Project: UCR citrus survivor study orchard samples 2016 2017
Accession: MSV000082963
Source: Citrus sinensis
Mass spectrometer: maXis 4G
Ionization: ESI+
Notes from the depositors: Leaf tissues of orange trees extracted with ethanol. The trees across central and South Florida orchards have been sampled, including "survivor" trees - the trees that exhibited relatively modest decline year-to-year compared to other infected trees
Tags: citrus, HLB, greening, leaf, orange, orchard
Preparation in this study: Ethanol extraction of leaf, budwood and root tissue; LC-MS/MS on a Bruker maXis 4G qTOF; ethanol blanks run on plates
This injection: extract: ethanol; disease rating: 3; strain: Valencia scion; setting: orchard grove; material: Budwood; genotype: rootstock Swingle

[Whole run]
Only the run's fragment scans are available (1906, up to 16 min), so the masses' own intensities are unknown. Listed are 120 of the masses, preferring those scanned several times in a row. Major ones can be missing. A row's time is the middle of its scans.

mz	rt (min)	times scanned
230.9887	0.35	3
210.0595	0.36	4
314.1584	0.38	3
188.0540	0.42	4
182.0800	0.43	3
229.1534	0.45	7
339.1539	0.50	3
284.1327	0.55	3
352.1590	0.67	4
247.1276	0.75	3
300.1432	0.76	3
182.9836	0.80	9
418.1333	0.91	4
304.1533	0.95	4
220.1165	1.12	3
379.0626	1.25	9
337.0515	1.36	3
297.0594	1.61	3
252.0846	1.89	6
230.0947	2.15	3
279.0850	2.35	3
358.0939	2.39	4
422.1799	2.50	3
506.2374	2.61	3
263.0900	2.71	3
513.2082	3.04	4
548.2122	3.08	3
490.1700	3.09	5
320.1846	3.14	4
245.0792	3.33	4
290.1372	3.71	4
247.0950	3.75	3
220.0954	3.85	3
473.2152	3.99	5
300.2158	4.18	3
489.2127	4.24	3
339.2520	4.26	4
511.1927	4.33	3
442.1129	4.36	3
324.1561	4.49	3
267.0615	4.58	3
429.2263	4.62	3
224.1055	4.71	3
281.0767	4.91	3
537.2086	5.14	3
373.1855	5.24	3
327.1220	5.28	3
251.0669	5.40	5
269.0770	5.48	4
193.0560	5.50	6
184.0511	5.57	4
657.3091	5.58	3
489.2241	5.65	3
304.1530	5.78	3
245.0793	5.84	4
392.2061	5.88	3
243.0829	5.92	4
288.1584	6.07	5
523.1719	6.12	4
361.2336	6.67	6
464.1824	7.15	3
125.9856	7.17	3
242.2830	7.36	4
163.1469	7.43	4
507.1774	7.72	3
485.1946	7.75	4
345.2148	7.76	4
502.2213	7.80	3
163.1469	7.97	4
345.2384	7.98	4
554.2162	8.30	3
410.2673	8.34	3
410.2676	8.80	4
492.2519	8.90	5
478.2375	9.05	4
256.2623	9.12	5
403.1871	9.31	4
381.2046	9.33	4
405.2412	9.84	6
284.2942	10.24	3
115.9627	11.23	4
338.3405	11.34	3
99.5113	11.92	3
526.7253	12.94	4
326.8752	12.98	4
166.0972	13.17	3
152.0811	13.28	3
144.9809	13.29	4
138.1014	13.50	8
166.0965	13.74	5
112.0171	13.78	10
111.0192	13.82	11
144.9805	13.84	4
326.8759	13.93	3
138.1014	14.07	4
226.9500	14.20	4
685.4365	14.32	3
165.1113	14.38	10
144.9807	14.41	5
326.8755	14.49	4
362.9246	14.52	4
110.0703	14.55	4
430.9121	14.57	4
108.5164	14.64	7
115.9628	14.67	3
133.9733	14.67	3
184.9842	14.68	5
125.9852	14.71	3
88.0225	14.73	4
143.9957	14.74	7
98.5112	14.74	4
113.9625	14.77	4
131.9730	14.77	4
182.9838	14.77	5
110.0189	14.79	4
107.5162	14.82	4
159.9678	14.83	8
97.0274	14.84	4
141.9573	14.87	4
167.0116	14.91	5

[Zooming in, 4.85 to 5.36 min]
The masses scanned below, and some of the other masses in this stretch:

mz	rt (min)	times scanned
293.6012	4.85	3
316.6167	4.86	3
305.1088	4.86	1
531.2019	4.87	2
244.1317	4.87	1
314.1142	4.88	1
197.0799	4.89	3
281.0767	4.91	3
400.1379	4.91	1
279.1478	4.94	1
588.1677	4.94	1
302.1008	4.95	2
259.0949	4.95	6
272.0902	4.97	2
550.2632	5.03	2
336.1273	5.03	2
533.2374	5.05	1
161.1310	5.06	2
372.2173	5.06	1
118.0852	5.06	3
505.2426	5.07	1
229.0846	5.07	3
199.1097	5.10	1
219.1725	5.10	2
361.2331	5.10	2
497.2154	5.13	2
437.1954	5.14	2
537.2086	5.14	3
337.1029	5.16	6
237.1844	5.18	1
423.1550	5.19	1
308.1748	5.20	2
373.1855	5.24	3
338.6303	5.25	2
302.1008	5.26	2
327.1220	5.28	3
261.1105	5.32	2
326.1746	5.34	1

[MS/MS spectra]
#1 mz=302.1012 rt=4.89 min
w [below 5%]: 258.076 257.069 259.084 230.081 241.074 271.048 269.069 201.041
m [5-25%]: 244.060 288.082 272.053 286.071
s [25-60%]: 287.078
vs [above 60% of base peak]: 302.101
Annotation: Ion C16H16NO5+, likely [M+H]+ of C16H15NO5; structure open. Estimated probability 1.00. Class: Quinolines and derivatives.
Candidates for C16H15NO5 [M+H]+, with the chance of each:
- Citpressine I, COc1cc(O)c2c(=O)c3ccc(O)c(OC)c3n(C)c2c1, p=0.32
- grandisine I, COc1cc(O)c2c(=O)c3ccc(OC)c(O)c3n(C)c2c1, p=0.09
- not listed, p=0.59
Annotated peaks:
- 244.060 C13H10NO4+
- 258.076 C14H12NO4+
- 272.053 C14H10NO5+
- 286.071 C15H12NO5+
- 302.101 precursor

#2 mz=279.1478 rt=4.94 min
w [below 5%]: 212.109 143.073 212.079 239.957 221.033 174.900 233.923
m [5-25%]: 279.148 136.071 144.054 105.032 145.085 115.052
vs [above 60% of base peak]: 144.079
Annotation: Ion C18H19N2O+, likely [M+H]+ of C18H18N2O; structure open. This scan alone may not settle the call. Estimated probability 0.75.
Candidates for C18H18N2O [M+H]+, with the chance of each:
- N-[2-(1H-indol-3-yl)ethyl]-2-phenylacetamide, O=C(Cc1ccccc1)NCCc1c[nH]c2ccccc12, p=0.15
- not listed, p=0.85
Annotated peaks:
- 105.032 C7H5O+
- 115.052 C9H7+
- 144.079 C10H10N+
- 279.148 precursor

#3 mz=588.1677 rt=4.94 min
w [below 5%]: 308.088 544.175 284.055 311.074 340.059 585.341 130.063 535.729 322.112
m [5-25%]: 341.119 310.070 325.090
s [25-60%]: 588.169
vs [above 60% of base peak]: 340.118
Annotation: Ion C28H30NO13+, likely [M+H]+ of C28H29NO13; structure open. Estimated probability 0.82.
Annotated peaks:
- 310.070 C17H12NO5+
- 325.090 C15H17O8+
- 340.118 C19H18NO5+
- 588.169 precursor

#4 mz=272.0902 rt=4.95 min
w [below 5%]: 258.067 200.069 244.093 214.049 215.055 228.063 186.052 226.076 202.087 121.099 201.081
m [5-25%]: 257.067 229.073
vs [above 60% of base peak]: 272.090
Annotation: Ion C15H14NO4+, likely [M+H]+ of C15H13NO4; structure open. Estimated probability 0.94.
Candidates for C15H13NO4 [M+H]+, with the chance of each:
- 6,8-dimethoxy-3-methyl-9H-carbazole-1,4-dione, COc1cc(OC)c2[nH]c3c(c2c1)C(=O)C(C)=CC3=O, p=0.10
- 5,7-dimethoxy-3-methyl-9H-carbazole-1,4-dione, COc1cc(OC)c2c3c([nH]c2c1)C(=O)C=C(C)C3=O, p=0.07
- 3,6-dimethoxy-2-methyl-9H-carbazole-1,4-dione, COC1=C(C)C(=O)c2[nH]c3ccc(OC)cc3c2C1=O, p=0.04
- 8-hydroxy-3,7-dimethoxy-4-methylindeno[1,2-b]pyridin-5-one, COc1cc2c(cc1O)-c1ncc(OC)c(C)c1C2=O, p=0.03
- not listed, p=0.76
Annotated peaks:
- 200.069 C12H10NO2+
- 214.049 C12H8NO3+
- 228.063 C13H10NO3+
- 244.093 C14H14NO3+
- 272.090 precursor

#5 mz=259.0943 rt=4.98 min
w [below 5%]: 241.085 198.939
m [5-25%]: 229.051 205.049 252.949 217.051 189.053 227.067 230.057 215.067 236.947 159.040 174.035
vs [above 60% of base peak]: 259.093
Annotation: Ion formula C15H15O4+; adduct and structure open. This scan alone may not settle the call.

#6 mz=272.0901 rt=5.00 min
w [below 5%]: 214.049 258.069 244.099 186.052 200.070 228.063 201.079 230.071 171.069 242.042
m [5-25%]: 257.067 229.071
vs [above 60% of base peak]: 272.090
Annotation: Ion C15H14NO4+, likely [M+H]+ of C15H13NO4; structure open. Estimated probability 0.97.
Annotated peaks:
- 200.070 C12H10NO2+
- 214.049 C12H8NO3+
- 228.063 C13H10NO3+
- 272.090 precursor

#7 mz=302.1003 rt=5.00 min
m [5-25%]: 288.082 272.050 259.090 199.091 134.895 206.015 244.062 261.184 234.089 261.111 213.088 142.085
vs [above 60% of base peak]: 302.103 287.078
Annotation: Ion formula C16H16NO5+; adduct and structure open. This scan alone may not settle the call.

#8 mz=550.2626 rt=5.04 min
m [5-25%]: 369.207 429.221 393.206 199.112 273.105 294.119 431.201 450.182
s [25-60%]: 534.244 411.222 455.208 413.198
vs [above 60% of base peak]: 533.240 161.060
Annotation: No confident match or formula.

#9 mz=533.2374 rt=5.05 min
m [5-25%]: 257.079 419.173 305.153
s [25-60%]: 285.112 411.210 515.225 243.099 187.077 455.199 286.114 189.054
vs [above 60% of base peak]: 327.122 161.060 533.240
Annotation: Precursor loses H2O to 515.225.

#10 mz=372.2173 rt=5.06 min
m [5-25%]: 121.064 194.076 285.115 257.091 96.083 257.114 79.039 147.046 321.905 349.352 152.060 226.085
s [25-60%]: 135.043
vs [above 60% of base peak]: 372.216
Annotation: Ion formula probably C22H30NO4+. Estimated probability 0.66.
Annotated peaks:
- 79.039 C2H7O3+
- 121.064 C8H9O+
- 135.043 C8H7O2+
- 226.085 C14H12NO2+
- 257.114 C16H17O3+
- 372.216 precursor

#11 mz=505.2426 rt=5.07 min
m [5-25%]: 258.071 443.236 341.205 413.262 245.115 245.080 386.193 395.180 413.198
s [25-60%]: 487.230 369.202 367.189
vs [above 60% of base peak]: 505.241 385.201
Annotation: Ion formula probably C27H37O9+. Estimated probability 0.81.
Annotated peaks:
- 245.080 C14H13O4+
- 245.115 C15H17O3+
- 367.189 C23H27O4+
- 369.202 C23H29O4+
- 385.201 C23H29O5+
- 395.180 C24H27O5+
- 443.236 C26H35O6+
- 487.230 C27H35O8+
- 505.241 precursor

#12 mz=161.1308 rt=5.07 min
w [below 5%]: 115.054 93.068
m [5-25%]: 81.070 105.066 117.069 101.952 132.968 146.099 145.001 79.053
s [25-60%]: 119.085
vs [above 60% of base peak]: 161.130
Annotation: Ion formula probably C12H17+. This scan alone may not settle the call. Estimated probability 0.79.
Annotated peaks:
- 79.053 C6H7+
- 81.070 C6H9+
- 93.068 C7H9+
- 117.069 C9H9+
- 119.085 C9H11+
- 161.130 precursor

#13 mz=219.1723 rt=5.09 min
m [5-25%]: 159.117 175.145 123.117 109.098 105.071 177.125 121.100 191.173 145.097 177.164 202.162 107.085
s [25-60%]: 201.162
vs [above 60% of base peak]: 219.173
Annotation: Ion formula probably C15H23O+.

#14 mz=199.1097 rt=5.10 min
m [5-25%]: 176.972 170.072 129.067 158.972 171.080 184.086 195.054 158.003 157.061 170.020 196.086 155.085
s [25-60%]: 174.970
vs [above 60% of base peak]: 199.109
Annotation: Ion formula C14H15O+; adduct and structure open. This scan alone may not settle the call.

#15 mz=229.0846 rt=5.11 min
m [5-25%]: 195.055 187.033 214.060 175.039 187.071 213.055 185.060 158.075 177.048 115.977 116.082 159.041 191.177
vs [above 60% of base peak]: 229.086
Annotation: Ion formula C14H13O3+; adduct and structure open. This scan alone may not settle the call.

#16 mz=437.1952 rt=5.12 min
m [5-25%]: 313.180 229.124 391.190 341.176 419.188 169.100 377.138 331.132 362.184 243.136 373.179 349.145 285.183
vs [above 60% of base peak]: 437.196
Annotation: Ion formula probably C26H29O6+. Estimated probability 0.58.
Annotated peaks:
- 169.100 C13H13+
- 243.136 C16H19O2+
- 285.183 C19H25O2+
- 331.132 C22H19O3+
- 373.179 C25H25O3+
- 377.138 C23H21O5+
- 391.190 C25H27O4+
- 437.196 precursor

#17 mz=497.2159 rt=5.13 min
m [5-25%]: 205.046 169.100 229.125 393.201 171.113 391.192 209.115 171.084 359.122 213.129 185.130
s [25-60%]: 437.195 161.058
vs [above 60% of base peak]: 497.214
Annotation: Ion formula probably C28H33O8+. Estimated probability 0.60.
Annotated peaks:
- 161.058 C10H9O2+
- 169.100 C13H13+
- 185.130 C14H17+
- 205.046 C11H9O4+
- 209.115 C12H17O3+
- 393.201 C25H29O4+
- 437.195 C26H29O6+
- 497.214 precursor

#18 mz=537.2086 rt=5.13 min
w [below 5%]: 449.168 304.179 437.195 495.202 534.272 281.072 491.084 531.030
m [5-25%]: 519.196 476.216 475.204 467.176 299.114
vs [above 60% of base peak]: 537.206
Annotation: Precursor loses H2O to 519.196. Tentative formulas, best first: C25H33N2O11+, score 0.21.

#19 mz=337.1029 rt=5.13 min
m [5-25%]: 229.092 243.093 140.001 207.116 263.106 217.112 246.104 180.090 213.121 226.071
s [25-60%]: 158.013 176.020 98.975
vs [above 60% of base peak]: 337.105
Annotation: Ion formula probably C18H18NaO5+. This ion alone may not settle the call.

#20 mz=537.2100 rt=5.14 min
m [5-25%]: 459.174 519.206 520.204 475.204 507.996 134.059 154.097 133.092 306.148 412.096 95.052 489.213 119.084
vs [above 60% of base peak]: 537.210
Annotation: Ion formula probably C30H33O9+. This scan alone may not settle the call.

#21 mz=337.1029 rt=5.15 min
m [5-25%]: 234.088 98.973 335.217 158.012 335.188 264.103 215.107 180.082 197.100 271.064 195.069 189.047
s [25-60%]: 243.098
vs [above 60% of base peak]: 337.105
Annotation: Ion formula C18H18NaO5+; adduct and structure open. This ion alone may not settle the call.

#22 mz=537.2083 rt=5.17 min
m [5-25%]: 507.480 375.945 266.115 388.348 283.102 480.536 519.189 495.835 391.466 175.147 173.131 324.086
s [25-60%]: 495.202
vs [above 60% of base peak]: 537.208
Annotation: Ion formula probably C30H33O9+. This scan alone may not settle the call.

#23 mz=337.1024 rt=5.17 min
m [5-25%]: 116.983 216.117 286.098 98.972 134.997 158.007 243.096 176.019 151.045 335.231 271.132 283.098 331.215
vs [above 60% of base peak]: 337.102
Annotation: Ion formula probably C18H18NaO5+. This ion alone may not settle the call.

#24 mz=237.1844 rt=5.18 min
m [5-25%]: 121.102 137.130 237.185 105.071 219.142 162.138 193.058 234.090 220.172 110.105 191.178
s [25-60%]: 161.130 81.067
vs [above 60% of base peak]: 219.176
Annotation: Ion C15H25O2+, likely [M+H]+ of C15H24O2; structure open.

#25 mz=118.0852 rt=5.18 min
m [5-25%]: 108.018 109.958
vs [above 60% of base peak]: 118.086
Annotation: Ion formula probably C5H12NO2+. This scan alone may not settle the call.

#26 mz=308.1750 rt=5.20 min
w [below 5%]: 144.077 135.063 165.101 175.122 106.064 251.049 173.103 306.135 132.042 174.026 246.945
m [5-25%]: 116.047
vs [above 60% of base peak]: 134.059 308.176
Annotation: Likely Evodiamide, CNc1ccccc1C(=O)N(C)CCc1c[nH]c2ccccc12 (C19H21N3O, [M+H]+). Estimated probability 0.73.
Candidates for C19H21N3O [M+H]+, with the chance of each:
- Evodiamide, CNc1ccccc1C(=O)N(C)CCc1c[nH]c2ccccc12, p=0.73
- not listed, p=0.27
Annotated peaks:
- 116.047 C8H6N+ from *c1c[nH]c2ccccc12
- 134.059 C8H8NO+ from *C(=O)c1ccccc1NC
- 308.176 precursor

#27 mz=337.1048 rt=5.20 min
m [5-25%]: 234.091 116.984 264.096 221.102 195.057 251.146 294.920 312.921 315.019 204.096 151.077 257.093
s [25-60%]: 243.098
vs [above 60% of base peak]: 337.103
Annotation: Ion formula C18H18NaO5+; adduct and structure open. This ion alone may not settle the call.

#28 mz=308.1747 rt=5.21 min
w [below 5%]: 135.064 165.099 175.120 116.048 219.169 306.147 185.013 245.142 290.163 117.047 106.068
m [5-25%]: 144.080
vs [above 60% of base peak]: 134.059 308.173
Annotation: Likely Evodiamide, CNc1ccccc1C(=O)N(C)CCc1c[nH]c2ccccc12 (C19H21N3O, [M+H]+). Estimated probability 0.74.
Candidates for C19H21N3O [M+H]+, with the chance of each:
- Evodiamide, CNc1ccccc1C(=O)N(C)CCc1c[nH]c2ccccc12, p=0.74
- not listed, p=0.26
Annotated peaks:
- 134.059 C8H8NO+ from *C(=O)c1ccccc1NC
- 144.080 C10H10N+ from *CCc1c[nH]c2ccccc12
- 308.173 precursor

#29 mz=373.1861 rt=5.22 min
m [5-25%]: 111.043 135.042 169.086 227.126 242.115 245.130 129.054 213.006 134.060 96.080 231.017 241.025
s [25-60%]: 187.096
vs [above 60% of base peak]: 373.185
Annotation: Ion formula C18H29O8+; adduct and structure open. This scan alone may not settle the call. Estimated probability 0.94.
Annotated peaks:
- 111.043 C6H7O2+
- 129.054 C6H9O3+
- 135.042 C8H7O2+
- 169.086 C9H13O3+
- 187.096 C9H15O4+
- 227.126 C12H19O4+
- 373.185 precursor

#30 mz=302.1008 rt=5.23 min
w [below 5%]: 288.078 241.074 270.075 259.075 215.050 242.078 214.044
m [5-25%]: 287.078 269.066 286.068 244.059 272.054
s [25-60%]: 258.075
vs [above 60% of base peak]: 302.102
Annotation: Ion C16H16NO5+, likely [M+H]+ of C16H15NO5; structure open. Estimated probability 0.98. Class: Quinolines and derivatives.
Candidates for C16H15NO5 [M+H]+, with the chance of each:
- Citpressine I, COc1cc(O)c2c(=O)c3ccc(O)c(OC)c3n(C)c2c1, p=0.22
- 1-hydroxy-3,5,6-trimethoxy-10H-acridin-9-one, COc1cc(O)c2c(=O)c3ccc(OC)c(OC)c3[nH]c2c1, p=0.04
- grandisine I, COc1cc(O)c2c(=O)c3ccc(OC)c(O)c3n(C)c2c1, p=0.04
- not listed, p=0.70
Annotated peaks:
- 244.059 C13H10NO4+
- 258.075 C14H12NO4+
- 270.075 C15H12NO4+
- 272.054 C14H10NO5+
- 286.068 C15H12NO5+
- 302.102 precursor

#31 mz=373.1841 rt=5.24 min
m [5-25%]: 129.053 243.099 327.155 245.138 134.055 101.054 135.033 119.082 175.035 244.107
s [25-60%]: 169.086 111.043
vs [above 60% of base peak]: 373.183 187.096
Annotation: Ion formula C18H29O8+; adduct and structure open. This scan alone may not settle the call. Estimated probability 0.92.
Annotated peaks:
- 111.043 C6H7O2+
- 129.053 C6H9O3+
- 169.086 C9H13O3+
- 187.096 C9H15O4+
- 243.099 C15H15O3+
- 245.138 C12H21O5+
- 373.183 precursor

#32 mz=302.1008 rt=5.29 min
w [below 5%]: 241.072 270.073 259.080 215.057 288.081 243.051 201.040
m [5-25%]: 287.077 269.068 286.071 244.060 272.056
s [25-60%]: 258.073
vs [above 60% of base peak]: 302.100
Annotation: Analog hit: Skimmianine | COc1ccc2c(OC)c3ccoc3nc2c1OC | [M+H]+ | delta +42.0106 | +C2H2O. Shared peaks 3, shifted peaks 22. Ion C16H16NO5+, neutral C16H15NO5. The link is tentative.
Annotated peaks:
- 244.060 C13H10NO4+
- 258.073 C14H12NO4+
- 286.071 C15H12NO5+
- 302.100 precursor

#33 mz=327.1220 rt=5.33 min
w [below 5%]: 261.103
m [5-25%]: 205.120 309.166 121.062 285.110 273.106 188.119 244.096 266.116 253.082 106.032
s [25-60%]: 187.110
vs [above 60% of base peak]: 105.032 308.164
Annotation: Ion formula probably C19H19O5+. Estimated probability 0.60.
Annotated peaks:
- 105.032 C7H5O+
- 187.110 C13H15O+
- 253.082 C16H13O3+
- 285.110 C17H17O4+

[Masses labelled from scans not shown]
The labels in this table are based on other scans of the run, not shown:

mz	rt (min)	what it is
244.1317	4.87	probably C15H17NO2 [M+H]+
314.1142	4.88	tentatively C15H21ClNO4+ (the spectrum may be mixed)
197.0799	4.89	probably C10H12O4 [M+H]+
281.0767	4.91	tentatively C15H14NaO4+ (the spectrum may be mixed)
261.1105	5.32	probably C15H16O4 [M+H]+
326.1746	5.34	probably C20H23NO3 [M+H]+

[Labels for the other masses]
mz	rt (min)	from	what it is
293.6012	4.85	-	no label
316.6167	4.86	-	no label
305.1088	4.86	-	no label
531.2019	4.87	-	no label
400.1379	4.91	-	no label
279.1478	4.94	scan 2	probably C18H18N2O [M+H]+
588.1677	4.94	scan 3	probably C28H29NO13 [M+H]+
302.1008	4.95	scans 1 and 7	probably C16H15NO5 [M+H]+
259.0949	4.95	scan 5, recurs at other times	probably C15H15O4+ (perhaps background, or a peak's tail)
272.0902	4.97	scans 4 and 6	probably C15H13NO4 [M+H]+
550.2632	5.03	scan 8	no label
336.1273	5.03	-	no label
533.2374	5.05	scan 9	no label
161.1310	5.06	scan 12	tentatively C12H17+
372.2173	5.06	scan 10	tentatively C22H30NO4+
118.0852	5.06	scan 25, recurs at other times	tentatively C5H12NO2+ (perhaps background, or a peak's tail)
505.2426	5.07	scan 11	tentatively C27H37O9+
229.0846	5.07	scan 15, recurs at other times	probably C14H13O3+ (perhaps background, or a peak's tail)
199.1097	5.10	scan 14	probably C14H15O+
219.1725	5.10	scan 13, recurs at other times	tentatively C15H23O+ (perhaps background, or a peak's tail)
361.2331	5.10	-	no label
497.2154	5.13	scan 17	tentatively C28H33O8+
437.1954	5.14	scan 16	tentatively C26H29O6+
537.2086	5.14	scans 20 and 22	tentatively C30H33O9+
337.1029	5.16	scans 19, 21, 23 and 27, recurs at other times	tentatively C18H18NaO5+ (perhaps background, or a peak's tail)
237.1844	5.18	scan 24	probably C15H24O2 [M+H]+
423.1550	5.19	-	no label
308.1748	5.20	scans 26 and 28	likely Evodiamide, C19H21N3O [M+H]+
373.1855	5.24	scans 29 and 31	probably C18H29O8+
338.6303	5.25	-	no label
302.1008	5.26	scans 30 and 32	probably C16H15NO5 [M+H]+
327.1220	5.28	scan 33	tentatively C19H19O5+